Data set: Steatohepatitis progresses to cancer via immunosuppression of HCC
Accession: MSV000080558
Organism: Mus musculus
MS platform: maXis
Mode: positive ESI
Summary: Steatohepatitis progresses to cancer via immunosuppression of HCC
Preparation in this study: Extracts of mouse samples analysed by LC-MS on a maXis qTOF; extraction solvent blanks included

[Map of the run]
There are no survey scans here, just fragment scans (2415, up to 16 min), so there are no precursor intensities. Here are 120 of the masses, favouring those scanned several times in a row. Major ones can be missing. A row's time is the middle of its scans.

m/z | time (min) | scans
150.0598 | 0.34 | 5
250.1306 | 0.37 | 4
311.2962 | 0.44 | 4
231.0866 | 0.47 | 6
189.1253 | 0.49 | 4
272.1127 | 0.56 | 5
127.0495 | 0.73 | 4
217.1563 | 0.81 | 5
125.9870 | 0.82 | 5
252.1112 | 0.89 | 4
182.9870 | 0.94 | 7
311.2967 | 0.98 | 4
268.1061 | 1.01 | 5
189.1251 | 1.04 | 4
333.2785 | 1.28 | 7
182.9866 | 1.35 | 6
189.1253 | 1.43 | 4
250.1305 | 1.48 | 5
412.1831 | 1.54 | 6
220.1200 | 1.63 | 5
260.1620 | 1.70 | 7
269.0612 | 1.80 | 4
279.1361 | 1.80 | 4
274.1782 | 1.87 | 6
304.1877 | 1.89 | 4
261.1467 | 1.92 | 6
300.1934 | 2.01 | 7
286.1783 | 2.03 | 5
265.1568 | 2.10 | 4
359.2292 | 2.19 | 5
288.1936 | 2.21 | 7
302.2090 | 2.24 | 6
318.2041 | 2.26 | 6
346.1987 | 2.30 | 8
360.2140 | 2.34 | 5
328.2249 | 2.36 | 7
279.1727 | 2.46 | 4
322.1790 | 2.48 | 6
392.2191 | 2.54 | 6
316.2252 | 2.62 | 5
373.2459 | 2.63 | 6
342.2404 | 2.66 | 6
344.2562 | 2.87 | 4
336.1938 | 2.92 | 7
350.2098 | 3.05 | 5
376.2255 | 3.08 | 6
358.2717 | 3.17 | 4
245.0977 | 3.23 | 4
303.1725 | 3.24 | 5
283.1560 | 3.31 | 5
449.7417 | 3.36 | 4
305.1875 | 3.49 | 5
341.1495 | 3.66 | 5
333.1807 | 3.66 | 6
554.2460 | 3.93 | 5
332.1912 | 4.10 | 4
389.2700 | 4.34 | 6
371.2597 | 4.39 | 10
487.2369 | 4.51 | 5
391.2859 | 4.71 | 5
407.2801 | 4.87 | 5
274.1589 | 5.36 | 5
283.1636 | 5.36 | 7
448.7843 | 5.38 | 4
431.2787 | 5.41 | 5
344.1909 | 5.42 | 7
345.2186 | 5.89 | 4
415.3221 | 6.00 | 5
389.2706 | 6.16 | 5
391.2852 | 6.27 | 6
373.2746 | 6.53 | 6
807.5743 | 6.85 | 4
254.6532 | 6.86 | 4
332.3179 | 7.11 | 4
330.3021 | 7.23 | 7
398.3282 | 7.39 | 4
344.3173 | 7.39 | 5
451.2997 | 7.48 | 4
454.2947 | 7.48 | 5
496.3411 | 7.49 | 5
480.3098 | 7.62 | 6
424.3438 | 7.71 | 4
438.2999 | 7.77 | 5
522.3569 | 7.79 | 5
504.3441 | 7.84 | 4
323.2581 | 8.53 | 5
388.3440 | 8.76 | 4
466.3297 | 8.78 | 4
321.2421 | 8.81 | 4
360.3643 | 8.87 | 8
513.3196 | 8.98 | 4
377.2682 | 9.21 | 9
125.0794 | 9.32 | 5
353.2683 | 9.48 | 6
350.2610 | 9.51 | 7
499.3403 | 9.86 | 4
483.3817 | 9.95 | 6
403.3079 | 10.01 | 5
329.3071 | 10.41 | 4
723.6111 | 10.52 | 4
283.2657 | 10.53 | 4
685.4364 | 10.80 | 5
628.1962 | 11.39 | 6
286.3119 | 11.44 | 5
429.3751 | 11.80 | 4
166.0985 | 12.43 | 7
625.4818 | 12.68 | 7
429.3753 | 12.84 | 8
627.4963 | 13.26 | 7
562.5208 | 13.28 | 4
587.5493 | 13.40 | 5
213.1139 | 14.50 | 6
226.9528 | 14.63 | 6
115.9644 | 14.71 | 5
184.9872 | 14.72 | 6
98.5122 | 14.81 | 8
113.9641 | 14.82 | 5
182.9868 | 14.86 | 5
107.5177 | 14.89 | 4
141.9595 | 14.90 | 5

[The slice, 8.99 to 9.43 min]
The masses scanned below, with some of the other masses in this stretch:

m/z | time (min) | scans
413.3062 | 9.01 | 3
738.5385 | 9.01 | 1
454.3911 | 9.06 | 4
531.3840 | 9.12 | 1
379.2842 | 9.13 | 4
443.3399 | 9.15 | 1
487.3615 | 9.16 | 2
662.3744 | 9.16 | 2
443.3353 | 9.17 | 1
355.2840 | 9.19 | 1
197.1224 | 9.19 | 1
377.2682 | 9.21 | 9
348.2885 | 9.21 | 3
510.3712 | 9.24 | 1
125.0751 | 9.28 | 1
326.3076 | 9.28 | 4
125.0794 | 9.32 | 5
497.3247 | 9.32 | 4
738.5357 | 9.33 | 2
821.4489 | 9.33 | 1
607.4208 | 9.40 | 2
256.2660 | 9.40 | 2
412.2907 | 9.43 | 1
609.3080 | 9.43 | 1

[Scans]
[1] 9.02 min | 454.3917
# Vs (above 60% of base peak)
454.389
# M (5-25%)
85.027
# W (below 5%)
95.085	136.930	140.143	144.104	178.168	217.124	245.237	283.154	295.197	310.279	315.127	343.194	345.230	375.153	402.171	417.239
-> Ion formula C27H52NO4+; adduct and structure open. A better scan would help confirm this.

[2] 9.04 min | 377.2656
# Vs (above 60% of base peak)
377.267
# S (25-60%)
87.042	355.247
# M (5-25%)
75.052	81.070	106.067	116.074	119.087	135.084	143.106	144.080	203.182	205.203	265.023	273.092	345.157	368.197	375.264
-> Tentative composition C23H37O4+. A better scan would help confirm this.

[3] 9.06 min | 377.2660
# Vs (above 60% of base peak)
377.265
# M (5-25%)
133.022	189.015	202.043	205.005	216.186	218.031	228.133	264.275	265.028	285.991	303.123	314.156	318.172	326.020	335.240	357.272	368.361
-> Tentative composition C23H37O4+. A better scan would help confirm this.

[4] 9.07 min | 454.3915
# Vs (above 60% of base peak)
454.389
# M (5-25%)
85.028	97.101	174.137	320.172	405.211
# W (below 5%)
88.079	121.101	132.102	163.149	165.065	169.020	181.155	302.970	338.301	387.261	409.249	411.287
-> Ion formula C27H52NO4+; adduct and structure open. A better scan would help confirm this.

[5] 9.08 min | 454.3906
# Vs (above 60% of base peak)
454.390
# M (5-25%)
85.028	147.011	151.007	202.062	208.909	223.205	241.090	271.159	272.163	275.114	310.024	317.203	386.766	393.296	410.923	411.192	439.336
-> Ion formula C27H52NO4+; adduct and structure open. A better scan would help confirm this.

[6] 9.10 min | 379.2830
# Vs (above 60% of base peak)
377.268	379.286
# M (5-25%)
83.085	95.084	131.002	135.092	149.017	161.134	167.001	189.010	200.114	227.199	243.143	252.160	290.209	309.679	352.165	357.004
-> Tentative composition C23H39O4+. A better scan would help confirm this.

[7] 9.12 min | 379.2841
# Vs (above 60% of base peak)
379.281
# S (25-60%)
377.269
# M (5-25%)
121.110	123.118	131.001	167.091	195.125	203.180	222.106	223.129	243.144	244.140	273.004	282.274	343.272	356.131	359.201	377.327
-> Ion formula C23H39O4+; adduct and structure open. A better scan would help confirm this.

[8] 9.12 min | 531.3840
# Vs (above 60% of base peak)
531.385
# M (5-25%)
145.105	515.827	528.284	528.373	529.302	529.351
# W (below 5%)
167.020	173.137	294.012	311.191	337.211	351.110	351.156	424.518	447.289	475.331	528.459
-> Unknown.

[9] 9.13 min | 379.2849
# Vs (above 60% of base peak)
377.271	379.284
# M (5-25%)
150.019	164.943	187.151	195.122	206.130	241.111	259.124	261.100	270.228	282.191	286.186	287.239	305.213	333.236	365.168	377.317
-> Ion formula C23H39O4+; adduct and structure open. A better scan would help confirm this.

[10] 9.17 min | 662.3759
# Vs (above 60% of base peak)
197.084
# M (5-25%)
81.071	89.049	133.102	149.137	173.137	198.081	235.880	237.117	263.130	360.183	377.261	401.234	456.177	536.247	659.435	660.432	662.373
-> Fragments with one fitting formula: 133.102 C10H13+, 81.071 C6H9+.

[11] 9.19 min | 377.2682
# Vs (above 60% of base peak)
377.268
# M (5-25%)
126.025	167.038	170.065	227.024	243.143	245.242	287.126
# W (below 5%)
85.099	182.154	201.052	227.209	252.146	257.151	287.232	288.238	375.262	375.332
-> Tentative composition C23H37O4+. A better scan would help confirm this.

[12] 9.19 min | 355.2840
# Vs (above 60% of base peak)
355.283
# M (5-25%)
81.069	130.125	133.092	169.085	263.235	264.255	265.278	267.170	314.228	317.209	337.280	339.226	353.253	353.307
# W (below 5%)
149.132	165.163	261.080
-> Tentatively the lipid MG 18:2 (C21H38O4, [M+H]+).

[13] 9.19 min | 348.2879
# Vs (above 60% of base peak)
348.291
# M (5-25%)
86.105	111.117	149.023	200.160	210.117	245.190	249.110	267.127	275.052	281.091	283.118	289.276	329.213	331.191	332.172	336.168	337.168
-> Ion formula C20H39NNaO2+; adduct and structure open. This ion alone may not settle the call.

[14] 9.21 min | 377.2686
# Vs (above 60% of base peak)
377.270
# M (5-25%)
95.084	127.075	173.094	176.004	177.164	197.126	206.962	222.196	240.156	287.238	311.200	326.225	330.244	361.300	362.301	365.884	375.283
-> Elutes with scan 12, and the two masses fit one molecule, C21H38O4, as [M+H]+ there and [M+Na]+ here. Without that clue: Tentative composition C23H37O4+. A better scan would help confirm this.

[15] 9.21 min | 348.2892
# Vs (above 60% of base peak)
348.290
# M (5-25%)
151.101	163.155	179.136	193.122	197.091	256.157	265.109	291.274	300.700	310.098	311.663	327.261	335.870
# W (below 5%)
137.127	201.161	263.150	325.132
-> Tentative composition C20H39NNaO2+. This ion alone may not settle the call.

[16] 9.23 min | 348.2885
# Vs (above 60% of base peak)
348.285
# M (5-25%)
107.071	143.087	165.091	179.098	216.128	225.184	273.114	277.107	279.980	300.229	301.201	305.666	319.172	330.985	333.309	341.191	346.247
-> Ion formula C20H39NNaO2+; adduct and structure open. This ion alone may not settle the call.

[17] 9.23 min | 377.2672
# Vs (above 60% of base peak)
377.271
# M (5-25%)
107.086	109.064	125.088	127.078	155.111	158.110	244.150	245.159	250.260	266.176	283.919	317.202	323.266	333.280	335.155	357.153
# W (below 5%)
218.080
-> Appears at about the same time as scan 12, and the two masses fit one molecule, C21H38O4, as [M+H]+ there and [M+Na]+ here. Without that clue: Tentative composition C23H37O4+. A better scan would help confirm this.

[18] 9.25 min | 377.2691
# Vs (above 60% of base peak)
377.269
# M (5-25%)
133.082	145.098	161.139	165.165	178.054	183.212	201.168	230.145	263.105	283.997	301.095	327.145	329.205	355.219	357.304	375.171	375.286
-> Elutes with scan 12, and the two masses fit one molecule, C21H38O4, as [M+H]+ there and [M+Na]+ here. Without that clue: Tentative composition C23H37O4+. A better scan would help confirm this.

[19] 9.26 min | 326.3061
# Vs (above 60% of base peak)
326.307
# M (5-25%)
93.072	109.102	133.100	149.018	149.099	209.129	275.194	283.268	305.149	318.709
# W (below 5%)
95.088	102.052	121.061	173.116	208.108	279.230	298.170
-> Tentative composition C20H40NO2+.

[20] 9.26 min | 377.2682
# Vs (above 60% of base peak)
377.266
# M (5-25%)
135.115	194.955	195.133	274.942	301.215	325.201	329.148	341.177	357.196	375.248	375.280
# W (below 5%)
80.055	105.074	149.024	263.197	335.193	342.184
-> Comes out with scan 12, and together they fit one molecule, C21H38O4, as [M+H]+ there and [M+Na]+ here. That would make the ion C21H38NaO4+.

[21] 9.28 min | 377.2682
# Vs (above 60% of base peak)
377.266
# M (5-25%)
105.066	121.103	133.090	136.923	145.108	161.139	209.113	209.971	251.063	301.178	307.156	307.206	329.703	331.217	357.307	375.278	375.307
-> Appears at about the same time as scan 12, and together they fit one molecule, C21H38O4, as [M+H]+ there and [M+Na]+ here. So this ion is probably C21H38NaO4+.

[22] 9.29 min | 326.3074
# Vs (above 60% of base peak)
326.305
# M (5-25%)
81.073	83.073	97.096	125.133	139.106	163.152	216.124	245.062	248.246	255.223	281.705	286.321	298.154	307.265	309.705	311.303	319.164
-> Tentative composition C20H40NO2+.

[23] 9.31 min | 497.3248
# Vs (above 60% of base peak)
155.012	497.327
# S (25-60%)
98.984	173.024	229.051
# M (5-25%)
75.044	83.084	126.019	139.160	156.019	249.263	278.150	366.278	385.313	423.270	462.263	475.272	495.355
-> Tentative composition C24H50O8P+. A better scan would help confirm this.

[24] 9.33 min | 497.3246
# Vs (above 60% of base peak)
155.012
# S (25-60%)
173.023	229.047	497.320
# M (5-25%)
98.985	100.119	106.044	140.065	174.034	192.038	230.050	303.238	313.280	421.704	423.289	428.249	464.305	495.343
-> Tentative composition C24H50O8P+. A better scan would help confirm this.

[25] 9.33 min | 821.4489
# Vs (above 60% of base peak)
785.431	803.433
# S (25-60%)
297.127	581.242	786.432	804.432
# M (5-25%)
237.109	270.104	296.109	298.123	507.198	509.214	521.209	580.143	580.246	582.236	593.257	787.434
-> Losses from the precursor: H2O to 803.433, 2 H2O to 785.431.

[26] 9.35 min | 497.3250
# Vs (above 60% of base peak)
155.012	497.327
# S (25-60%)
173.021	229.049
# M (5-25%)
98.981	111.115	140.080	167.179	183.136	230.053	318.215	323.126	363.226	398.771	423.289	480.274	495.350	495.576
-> Tentative composition C24H50O8P+. A better scan would help confirm this.

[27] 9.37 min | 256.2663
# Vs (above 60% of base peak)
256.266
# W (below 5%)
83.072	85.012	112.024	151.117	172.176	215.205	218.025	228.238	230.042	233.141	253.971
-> Tentative composition C16H34NO+. A better scan would help confirm this.

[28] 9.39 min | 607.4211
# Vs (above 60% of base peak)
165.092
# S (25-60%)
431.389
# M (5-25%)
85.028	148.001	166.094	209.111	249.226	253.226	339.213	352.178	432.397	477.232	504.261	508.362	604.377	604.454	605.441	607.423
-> Tentative composition C35H59O8+.
Fragment ions: 85.028 C4H5O2+ | 165.092 C10H13O2+ | 339.213 C19H31O5+ | 431.389 C29H51O2+ loss of C6H8O6 | 607.423 C35H59O8+ (precursor)

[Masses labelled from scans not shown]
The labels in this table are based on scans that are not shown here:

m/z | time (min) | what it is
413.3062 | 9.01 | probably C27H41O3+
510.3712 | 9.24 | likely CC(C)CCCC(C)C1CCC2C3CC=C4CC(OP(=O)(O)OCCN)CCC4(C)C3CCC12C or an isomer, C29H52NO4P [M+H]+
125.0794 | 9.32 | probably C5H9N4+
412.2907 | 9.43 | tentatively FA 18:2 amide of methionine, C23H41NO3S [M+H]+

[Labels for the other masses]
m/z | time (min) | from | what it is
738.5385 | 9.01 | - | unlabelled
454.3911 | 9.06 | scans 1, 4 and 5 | probably C27H52NO4+
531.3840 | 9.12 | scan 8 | unlabelled
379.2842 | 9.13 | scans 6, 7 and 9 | tentatively C23H39O4+
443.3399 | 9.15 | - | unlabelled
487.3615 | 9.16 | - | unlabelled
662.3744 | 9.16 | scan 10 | unlabelled
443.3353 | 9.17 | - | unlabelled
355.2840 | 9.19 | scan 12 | tentatively MG 18:2, C21H38O4 [M+H]+
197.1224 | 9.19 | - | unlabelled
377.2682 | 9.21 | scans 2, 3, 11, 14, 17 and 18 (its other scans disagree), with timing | tentatively C23H37O4+, though it may just be [M+Na]+ of the molecule that gives 355.2840 (tentatively MG 18:2)
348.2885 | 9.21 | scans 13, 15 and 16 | probably C20H39NNaO2+
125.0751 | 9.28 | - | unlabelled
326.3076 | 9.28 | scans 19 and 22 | tentatively C20H40NO2+
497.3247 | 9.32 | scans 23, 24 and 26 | tentatively C24H50O8P+
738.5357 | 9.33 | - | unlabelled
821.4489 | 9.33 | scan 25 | unlabelled
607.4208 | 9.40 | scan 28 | tentatively C35H59O8+
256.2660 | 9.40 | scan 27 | tentatively C16H34NO+
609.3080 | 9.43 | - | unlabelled